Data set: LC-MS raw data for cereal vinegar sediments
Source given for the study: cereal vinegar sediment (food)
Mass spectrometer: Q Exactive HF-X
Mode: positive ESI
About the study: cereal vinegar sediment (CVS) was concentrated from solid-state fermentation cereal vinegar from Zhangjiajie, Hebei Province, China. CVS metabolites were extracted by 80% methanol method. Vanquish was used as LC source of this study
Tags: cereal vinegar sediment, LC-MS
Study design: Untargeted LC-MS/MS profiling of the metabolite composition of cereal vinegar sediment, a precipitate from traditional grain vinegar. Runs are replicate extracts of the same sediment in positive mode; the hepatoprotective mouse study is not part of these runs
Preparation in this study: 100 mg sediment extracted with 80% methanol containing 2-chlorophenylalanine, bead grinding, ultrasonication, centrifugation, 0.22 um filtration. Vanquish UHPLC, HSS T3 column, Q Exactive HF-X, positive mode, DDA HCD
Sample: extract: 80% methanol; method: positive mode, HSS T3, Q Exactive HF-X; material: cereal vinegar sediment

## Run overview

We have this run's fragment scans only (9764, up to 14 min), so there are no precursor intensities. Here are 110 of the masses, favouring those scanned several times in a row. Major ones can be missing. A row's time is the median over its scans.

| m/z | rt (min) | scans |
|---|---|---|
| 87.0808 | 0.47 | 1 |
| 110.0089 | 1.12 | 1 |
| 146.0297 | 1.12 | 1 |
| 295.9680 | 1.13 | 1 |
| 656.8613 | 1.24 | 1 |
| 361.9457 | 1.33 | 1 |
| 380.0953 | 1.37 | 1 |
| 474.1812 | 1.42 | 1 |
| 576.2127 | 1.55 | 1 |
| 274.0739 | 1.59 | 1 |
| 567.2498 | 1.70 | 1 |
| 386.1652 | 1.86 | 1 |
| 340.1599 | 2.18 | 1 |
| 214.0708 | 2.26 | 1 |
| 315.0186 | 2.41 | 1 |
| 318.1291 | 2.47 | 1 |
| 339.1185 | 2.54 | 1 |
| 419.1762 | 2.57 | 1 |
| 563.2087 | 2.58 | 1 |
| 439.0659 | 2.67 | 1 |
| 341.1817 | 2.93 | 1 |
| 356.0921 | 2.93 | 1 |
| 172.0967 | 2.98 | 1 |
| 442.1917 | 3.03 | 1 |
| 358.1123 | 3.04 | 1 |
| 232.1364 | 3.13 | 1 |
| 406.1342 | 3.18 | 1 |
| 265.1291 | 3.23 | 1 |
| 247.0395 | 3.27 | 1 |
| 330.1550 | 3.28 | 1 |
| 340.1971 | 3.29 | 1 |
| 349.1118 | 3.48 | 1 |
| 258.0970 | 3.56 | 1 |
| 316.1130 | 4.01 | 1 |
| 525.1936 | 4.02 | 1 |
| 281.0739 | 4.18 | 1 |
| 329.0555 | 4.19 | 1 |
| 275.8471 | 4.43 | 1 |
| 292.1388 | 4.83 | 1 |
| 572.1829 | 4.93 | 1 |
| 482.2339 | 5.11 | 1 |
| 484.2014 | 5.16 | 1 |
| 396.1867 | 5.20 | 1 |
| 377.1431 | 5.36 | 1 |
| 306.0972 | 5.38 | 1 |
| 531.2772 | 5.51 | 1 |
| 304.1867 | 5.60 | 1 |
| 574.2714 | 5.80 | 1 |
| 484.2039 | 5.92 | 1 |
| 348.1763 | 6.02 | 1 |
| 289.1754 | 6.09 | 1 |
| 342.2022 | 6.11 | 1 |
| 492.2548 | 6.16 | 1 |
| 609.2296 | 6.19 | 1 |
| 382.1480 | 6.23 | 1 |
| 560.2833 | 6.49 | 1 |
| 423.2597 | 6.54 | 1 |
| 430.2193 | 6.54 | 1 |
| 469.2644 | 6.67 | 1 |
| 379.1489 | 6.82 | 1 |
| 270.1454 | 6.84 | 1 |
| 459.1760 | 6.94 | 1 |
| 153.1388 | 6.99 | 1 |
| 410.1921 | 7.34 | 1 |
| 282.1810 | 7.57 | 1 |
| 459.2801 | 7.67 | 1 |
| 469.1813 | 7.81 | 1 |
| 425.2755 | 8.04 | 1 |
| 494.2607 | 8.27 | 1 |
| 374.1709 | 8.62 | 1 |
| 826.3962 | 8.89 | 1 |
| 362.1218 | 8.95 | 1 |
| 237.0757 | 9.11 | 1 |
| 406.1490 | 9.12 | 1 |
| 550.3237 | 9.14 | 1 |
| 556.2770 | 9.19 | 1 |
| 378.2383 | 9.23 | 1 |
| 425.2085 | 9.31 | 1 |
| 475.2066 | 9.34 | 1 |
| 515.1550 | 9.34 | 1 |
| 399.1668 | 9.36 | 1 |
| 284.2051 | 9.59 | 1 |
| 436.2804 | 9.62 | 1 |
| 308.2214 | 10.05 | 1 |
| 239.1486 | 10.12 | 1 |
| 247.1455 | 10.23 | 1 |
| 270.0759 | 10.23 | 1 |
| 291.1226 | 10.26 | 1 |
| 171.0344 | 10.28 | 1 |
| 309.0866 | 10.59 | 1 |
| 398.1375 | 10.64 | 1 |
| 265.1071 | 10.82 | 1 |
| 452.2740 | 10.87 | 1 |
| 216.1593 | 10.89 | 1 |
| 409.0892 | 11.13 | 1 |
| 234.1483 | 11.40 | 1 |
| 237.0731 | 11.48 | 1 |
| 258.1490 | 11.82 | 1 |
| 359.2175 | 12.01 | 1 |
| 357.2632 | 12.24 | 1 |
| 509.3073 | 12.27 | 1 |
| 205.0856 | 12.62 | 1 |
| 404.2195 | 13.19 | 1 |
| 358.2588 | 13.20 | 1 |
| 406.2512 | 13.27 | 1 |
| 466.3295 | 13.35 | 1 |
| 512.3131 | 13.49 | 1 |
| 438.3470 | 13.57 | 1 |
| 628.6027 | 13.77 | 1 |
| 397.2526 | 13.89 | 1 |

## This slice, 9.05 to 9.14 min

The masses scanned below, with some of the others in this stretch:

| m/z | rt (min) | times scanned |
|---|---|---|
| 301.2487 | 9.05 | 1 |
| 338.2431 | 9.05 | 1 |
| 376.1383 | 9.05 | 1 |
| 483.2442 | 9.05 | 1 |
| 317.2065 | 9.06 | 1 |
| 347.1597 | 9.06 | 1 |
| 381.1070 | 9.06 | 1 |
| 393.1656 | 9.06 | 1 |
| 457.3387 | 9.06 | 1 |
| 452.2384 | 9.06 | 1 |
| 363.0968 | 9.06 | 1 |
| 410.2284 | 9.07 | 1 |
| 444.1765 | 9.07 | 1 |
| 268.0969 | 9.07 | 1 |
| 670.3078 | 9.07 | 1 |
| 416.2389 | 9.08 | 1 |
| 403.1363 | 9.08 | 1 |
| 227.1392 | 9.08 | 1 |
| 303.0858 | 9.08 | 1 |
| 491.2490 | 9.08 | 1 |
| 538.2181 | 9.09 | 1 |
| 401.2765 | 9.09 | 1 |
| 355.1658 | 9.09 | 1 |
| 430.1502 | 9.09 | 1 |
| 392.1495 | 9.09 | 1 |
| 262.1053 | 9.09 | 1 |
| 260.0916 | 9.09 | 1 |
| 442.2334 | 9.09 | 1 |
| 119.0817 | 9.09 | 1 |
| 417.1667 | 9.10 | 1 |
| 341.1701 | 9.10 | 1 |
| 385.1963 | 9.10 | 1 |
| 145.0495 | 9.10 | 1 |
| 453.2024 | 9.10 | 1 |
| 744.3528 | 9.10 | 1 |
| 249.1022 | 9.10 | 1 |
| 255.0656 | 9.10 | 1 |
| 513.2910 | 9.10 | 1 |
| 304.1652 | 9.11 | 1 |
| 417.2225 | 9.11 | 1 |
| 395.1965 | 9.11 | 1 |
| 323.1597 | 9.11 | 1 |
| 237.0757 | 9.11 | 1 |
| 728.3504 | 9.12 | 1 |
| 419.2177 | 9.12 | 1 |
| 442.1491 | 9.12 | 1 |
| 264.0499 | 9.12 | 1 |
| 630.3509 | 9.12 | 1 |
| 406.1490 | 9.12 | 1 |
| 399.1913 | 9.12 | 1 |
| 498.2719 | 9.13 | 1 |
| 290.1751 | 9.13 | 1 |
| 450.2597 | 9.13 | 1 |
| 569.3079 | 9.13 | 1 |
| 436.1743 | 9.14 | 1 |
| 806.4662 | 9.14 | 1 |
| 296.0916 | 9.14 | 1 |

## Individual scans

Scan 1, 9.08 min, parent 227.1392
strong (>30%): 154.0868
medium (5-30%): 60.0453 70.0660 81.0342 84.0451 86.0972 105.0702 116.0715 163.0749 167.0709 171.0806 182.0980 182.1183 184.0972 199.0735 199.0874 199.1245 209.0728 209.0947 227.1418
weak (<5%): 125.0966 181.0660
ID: C11H19N2O3+; most likely C11H18N2O3 as [M+H]+. No structure assigned. (p = 0.87).
Peaks: m/z 227.1418 C11H19N2O3+ precursor | m/z 184.0972 C9H14NO3+ | m/z 182.1183 C10H16NO2+ | m/z 167.0709 C9H11O3+ | m/z 154.0868 C8H12NO2+ | m/z 125.0966 C8H13O+ | m/z 116.0715 C5H10NO2+ | m/z 105.0702 C8H9+ | m/z 86.0972 C5H12N+ | m/z 84.0451 C4H6NO+ | m/z 81.0342 C5H5O+ | m/z 70.0660 C4H8N+ | m/z 60.0453 C2H6NO+

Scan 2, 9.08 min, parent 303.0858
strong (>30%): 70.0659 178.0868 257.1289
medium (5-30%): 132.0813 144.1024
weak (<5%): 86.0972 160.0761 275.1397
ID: Fragments with one fitting formula: 144.1024 C7H14NO2+, 132.0813 C9H10N+, 70.0659 C4H8N+. Commonly read as 70.0659 (proline immonium), though other structures fit. Formula: undetermined. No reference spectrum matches.

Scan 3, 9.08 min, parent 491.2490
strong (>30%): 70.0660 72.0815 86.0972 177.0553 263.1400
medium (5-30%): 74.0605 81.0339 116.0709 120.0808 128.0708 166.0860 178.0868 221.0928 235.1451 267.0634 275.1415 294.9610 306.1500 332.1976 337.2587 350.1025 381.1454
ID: C24H35N4O7+; most likely C24H34N4O7 as [M+H]+. No structure assigned. (p = 0.89).
Structure candidates for C24H34N4O7 [M+H]+, most likely first: CC(C)C(NC(=O)C(N)CCC(=O)O)C(=O)N1CCCC1C(=O)NC(Cc1ccccc1)C(=O)O (in silico), p=0.17 | CCC(C)C(NC(=O)C(N)CC(=O)O)C(=O)N1CCCC1C(=O)NC(Cc1ccccc1)C(=O)O, p=0.10 | not listed, p=0.73
Peaks: m/z 381.1454 C21H21N2O5+ | m/z 332.1976 C18H26N3O3+ | m/z 267.0634 C11H11N2O6+ | m/z 263.1400 C14H19N2O3+ | m/z 235.1451 C13H19N2O2+ | m/z 221.0928 C11H13N2O3+ | m/z 178.0868 C10H12NO2+ | m/z 177.0553 C10H9O3+ | m/z 128.0708 C6H10NO2+ | m/z 120.0808 C8H10N+ | m/z 116.0709 C5H10NO2+ | m/z 86.0972 C5H12N+ | m/z 81.0339 C5H5O+ | m/z 74.0605 C3H8NO+ | m/z 72.0815 C4H10N+ | m/z 70.0660 C4H8N+

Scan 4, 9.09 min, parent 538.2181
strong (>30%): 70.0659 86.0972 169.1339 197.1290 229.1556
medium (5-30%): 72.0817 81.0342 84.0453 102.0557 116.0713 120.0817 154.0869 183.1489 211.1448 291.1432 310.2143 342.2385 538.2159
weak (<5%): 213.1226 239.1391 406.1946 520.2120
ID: Fragments with one fitting formula: 169.1339 C9H17N2O+, 154.0869 C8H12NO2+, 120.0817 C8H10N+, 116.0713 C5H10NO2+, 102.0557 C4H8NO2+, 86.0972 C5H12N+, 84.0453 C4H6NO+, 81.0342 C5H5O+, 72.0817 C4H10N+, 70.0659 C4H8N+. Commonly read as 86.0972 (leucine or isoleucine immonium), 70.0659 (proline immonium), though other structures fit. Candidate ion formulas, none certain: C28H32N3O8+ 0.38. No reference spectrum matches.

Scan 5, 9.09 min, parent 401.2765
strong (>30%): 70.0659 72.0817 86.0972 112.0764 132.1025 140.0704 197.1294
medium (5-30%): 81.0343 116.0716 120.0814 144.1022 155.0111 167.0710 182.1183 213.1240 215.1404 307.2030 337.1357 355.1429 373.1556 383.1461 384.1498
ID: Fragments with one fitting formula: 144.1022 C7H14NO2+, 132.1025 C6H14NO2+, 120.0814 C8H10N+, 116.0716 C5H10NO2+, 112.0764 C6H10NO+, 86.0972 C5H12N+, 81.0343 C5H5O+, 72.0817 C4H10N+, 70.0659 C4H8N+. Commonly read as 86.0972 (leucine or isoleucine immonium), 70.0659 (proline immonium), though other structures fit. Formula: undetermined. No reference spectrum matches.

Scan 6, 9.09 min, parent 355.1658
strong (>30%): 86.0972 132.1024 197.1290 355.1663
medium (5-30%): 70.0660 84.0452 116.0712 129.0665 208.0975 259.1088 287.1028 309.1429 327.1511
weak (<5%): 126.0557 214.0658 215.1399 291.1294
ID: Ion formula probably C20H23N2O4+. This scan alone may not settle the call. (p = 0.59).
Peaks: m/z 355.1663 C20H23N2O4+ precursor | m/z 259.1088 C14H15N2O3+ | m/z 208.0975 C11H14NO3+ | m/z 197.1290 C10H17N2O2+ | m/z 132.1024 C6H14NO2+ | m/z 129.0665 C5H9N2O2+ | m/z 116.0712 C5H10NO2+ | m/z 86.0972 C5H12N+ | m/z 84.0452 C4H6NO+ | m/z 70.0660 C4H8N+

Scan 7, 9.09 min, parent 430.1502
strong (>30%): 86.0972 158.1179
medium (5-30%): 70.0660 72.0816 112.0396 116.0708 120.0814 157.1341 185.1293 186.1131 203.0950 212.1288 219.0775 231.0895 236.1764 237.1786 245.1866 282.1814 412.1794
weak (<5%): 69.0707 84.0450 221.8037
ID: Fragments with one fitting formula: 158.1179 C8H16NO2+, 157.1341 C8H17N2O+, 120.0814 C8H10N+, 116.0708 C5H10NO2+, 112.0396 C5H6NO2+, 86.0972 C5H12N+, 72.0816 C4H10N+, 70.0660 C4H8N+. Commonly read as 86.0972 (leucine or isoleucine immonium), 70.0660 (proline immonium), though other structures fit. Formula: undetermined. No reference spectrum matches.

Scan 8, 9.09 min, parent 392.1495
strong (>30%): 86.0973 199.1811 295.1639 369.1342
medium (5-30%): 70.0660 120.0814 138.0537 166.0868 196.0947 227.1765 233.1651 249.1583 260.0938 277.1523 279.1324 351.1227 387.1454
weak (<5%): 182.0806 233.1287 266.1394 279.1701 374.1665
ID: Fragments with one fitting formula: 120.0814 C8H10N+, 86.0973 C5H12N+, 70.0660 C4H8N+. Commonly read as 120.0814 (phenylalanine immonium), 86.0973 (leucine or isoleucine immonium), though other structures fit. Formula: undetermined. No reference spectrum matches.

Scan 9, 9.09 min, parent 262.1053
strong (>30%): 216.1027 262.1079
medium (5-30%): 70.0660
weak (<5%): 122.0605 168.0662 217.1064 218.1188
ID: C14H16NO4+; most likely C14H15NO4 as [M+H]+. No structure assigned. (p = 0.73).
Peaks: m/z 262.1079 C14H16NO4+ precursor | m/z 216.1027 C13H14NO2+ | m/z 168.0662 C8H10NO3+ | m/z 122.0605 C7H8NO+ | m/z 70.0660 C4H8N+

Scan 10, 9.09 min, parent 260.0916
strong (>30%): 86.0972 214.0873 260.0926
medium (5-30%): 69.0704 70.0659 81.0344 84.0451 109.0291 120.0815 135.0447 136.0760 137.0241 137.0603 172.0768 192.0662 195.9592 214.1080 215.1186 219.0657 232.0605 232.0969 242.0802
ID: Composition C14H14NO4+; not identified further. (p = 0.98).
Peaks: m/z 260.0926 C14H14NO4+ precursor | m/z 232.0605 C12H10NO4+ | m/z 219.0657 C12H11O4+ | m/z 214.0873 C13H12NO2+ | m/z 192.0662 C10H10NO3+ | m/z 172.0768 C11H10NO+ | m/z 137.0603 C8H9O2+ | m/z 137.0241 C7H5O3+ | m/z 136.0760 C8H10NO+ | m/z 135.0447 C8H7O2+ | m/z 120.0815 C8H10N+ | m/z 109.0291 C6H5O2+ | m/z 84.0451 C4H6NO+ | m/z 81.0344 C5H5O+ | m/z 70.0659 C4H8N+ | m/z 69.0704 C5H9+

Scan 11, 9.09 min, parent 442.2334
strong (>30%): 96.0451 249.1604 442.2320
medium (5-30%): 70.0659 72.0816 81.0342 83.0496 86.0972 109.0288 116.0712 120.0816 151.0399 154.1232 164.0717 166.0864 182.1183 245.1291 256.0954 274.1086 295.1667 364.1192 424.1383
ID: Candidate ion formulas, none certain: C24H32N3O5+ 0.69. The first would be C24H31N3O5 as [M+H]+. If C24H32N3O5+: assigned ions: 295.1667 C15H23N2O4+, 274.1086 C15H16NO4+, 249.1604 C14H21N2O2+, 245.1291 C14H17N2O2+, 182.1183 C10H16NO2+, 166.0864 C9H12NO2+, 164.0717 C9H10NO2+, 154.1232 C9H16NO+, 151.0399 C8H7O3+, 120.0816 C8H10N+, 116.0712 C5H10NO2+, 109.0288 C6H5O2+, 96.0451 C5H6NO+, 86.0972 C5H12N+, 83.0496 C5H7O+, 81.0342 C5H5O+, 72.0816 C4H10N+, 70.0659 C4H8N+. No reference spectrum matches.

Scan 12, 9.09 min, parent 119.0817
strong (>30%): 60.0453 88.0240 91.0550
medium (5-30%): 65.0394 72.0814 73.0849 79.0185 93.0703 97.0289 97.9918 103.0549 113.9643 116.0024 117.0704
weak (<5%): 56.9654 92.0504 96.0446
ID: Ion formula probably C4H11N2O2+. The call may need more than this one scan.

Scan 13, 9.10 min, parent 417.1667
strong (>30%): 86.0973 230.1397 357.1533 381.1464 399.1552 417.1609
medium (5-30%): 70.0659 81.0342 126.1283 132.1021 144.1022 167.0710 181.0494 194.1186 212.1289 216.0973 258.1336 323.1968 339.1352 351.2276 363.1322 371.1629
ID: Fragments with one fitting formula: 144.1022 C7H14NO2+, 132.1021 C6H14NO2+, 126.1283 C8H16N+, 86.0973 C5H12N+, 81.0342 C5H5O+, 70.0659 C4H8N+. Commonly read as 86.0973 (leucine or isoleucine immonium), 70.0659 (proline immonium), though other structures fit. Formula: undetermined. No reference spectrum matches.

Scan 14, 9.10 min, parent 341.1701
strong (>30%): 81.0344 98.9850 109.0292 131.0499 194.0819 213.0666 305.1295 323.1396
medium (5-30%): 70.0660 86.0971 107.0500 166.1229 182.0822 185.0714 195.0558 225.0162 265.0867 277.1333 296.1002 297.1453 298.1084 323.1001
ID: Ion formula probably C16H25N2O6+. This scan alone may not settle the call.

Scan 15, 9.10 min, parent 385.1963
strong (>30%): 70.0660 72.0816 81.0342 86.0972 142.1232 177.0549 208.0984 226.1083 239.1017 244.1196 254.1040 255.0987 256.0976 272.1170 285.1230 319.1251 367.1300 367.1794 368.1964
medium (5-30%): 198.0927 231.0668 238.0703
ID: Fragments with one fitting formula: 142.1232 C8H16NO+, 86.0972 C5H12N+, 81.0342 C5H5O+, 72.0816 C4H10N+, 70.0660 C4H8N+. Commonly read as 86.0972 (leucine or isoleucine immonium), 70.0660 (proline immonium), though other structures fit. Candidate ion formulas, none certain: C18H29N2O7+ 0.34. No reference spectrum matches.

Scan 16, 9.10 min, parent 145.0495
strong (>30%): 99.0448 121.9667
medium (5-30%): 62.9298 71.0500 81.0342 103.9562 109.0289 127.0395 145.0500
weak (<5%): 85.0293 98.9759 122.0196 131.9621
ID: Composition C6H9O4+; not identified further. (p = 0.99).
Peaks: m/z 145.0500 C6H9O4+ precursor | m/z 127.0395 C6H7O3+ | m/z 109.0289 C6H5O2+ | m/z 99.0448 C5H7O2+ | m/z 85.0293 C4H5O2+ | m/z 81.0342 C5H5O+ | m/z 71.0500 C4H7O+

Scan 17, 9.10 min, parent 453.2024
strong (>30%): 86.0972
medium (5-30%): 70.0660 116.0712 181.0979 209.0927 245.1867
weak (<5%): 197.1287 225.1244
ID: Ion formula probably C25H29N2O6+. Another ion of the same compound would help confirm this. (p = 0.60).
Peaks: m/z 209.0927 C10H13N2O3+ | m/z 181.0979 C9H13N2O2+ | m/z 116.0712 C5H10NO2+ | m/z 86.0972 C5H12N+ | m/z 70.0660 C4H8N+

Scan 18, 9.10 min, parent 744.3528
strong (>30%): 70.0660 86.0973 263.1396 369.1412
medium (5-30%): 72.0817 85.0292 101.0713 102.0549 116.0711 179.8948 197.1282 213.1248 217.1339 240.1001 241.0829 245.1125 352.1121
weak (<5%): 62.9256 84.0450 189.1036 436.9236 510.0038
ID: Fragments with one fitting formula: 116.0711 C5H10NO2+, 102.0549 C4H8NO2+, 101.0713 C4H9N2O+, 86.0973 C5H12N+, 85.0292 C4H5O2+, 72.0817 C4H10N+, 70.0660 C4H8N+. Commonly read as 86.0973 (leucine or isoleucine immonium), 70.0660 (proline immonium), though other structures fit. Formula: undetermined. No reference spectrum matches.

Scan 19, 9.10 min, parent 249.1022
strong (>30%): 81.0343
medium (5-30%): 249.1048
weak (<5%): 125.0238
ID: Ion formula probably C16H13N2O+. (p = 0.66).
Peaks: m/z 249.1048 C16H13N2O+ precursor | m/z 81.0343 C5H5O+

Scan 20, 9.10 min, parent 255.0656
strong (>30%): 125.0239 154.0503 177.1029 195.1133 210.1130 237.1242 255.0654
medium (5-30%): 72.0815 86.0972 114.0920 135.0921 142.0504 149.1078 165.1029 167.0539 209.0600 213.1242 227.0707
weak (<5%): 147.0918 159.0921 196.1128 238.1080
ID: Reads as calcium adduct ion (CaC6H18N3O3Cl+). (p = 0.54)

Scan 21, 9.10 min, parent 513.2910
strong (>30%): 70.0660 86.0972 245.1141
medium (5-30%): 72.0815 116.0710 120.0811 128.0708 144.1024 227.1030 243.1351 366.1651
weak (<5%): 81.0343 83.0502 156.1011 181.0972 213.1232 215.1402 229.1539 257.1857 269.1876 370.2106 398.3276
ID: C24H41N4O8+; most likely C24H40N4O8 as [M+H]+. No structure assigned. (p = 0.96). Class: Carboxylic acids and derivatives.
Peaks: m/z 269.1876 C14H25N2O3+ | m/z 245.1141 C10H17N2O5+ | m/z 243.1351 C11H19N2O4+ | m/z 227.1030 C10H15N2O4+ | m/z 215.1402 C10H19N2O3+ | m/z 144.1024 C7H14NO2+ | m/z 128.0708 C6H10NO2+ | m/z 120.0811 C8H10N+ | m/z 116.0710 C5H10NO2+ | m/z 86.0972 C5H12N+ | m/z 72.0815 C4H10N+ | m/z 70.0660 C4H8N+

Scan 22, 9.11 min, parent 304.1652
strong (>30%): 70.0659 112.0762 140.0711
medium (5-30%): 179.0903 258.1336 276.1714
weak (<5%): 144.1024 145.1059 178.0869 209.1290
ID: Ion formula probably C16H22N3O3+. (p = 0.65).
Structure candidates for C16H21N3O3 [M+H]+, most likely first: CC(=O)N1CCCC1C(=O)NC(Cc1ccccc1)C(N)=O, p=0.17 | not listed, p=0.83
Peaks: m/z 276.1714 C15H22N3O2+ | m/z 209.1290 C11H17N2O2+ | m/z 178.0869 C10H12NO2+ | m/z 140.0711 C7H10NO2+ | m/z 112.0762 C6H10NO+ | m/z 70.0659 C4H8N+

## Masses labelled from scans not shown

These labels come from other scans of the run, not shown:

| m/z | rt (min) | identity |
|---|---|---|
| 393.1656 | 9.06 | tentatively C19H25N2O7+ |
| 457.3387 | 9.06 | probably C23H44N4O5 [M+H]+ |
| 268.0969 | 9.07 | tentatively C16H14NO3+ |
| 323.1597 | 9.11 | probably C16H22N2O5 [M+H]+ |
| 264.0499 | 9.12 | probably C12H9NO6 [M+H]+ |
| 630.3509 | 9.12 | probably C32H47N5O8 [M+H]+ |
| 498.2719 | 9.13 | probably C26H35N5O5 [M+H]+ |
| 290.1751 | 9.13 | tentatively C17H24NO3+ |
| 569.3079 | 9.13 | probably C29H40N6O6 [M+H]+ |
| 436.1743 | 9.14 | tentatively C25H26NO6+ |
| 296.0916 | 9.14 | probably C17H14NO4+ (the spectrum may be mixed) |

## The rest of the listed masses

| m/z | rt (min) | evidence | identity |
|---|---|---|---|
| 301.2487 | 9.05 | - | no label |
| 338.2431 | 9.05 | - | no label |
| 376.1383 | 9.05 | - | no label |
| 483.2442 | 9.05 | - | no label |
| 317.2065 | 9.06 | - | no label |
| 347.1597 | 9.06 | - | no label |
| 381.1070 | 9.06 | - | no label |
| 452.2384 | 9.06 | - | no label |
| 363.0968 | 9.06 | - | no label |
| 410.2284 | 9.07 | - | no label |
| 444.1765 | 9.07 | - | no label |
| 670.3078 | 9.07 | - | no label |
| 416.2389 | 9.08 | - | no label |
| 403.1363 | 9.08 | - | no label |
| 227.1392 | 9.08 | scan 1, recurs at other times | probably C11H18N2O3 [M+H]+ (perhaps background, or a peak's tail) |
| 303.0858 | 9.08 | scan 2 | no label |
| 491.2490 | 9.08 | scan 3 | probably C24H34N4O7 [M+H]+ |
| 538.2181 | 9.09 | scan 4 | no label |
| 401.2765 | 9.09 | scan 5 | no label |
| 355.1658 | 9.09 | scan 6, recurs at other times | tentatively C20H23N2O4+ (perhaps background, or a peak's tail) |
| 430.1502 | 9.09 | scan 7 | no label |
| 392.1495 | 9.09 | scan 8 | no label |
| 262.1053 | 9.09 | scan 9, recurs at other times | probably C14H15NO4 [M+H]+ (perhaps background, or a peak's tail) |
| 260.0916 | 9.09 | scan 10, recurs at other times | C14H14NO4+ (perhaps background, or a peak's tail) |
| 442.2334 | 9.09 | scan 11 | no label |
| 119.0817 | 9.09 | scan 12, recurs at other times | tentatively C4H11N2O2+ (perhaps background, or a peak's tail) |
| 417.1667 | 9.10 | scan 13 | no label |
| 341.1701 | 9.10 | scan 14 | tentatively C16H25N2O6+ |
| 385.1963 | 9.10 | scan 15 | no label |
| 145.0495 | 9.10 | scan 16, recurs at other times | C6H9O4+ (perhaps background, or a peak's tail) |
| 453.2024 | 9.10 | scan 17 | tentatively C25H29N2O6+ |
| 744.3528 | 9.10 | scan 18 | no label |
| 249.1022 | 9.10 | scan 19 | tentatively C16H13N2O+ |
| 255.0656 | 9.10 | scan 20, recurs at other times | probably a calcium adduct ion (perhaps background, or a peak's tail) |
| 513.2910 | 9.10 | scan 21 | probably C24H40N4O8 [M+H]+ |
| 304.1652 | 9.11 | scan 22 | tentatively C16H22N3O3+ |
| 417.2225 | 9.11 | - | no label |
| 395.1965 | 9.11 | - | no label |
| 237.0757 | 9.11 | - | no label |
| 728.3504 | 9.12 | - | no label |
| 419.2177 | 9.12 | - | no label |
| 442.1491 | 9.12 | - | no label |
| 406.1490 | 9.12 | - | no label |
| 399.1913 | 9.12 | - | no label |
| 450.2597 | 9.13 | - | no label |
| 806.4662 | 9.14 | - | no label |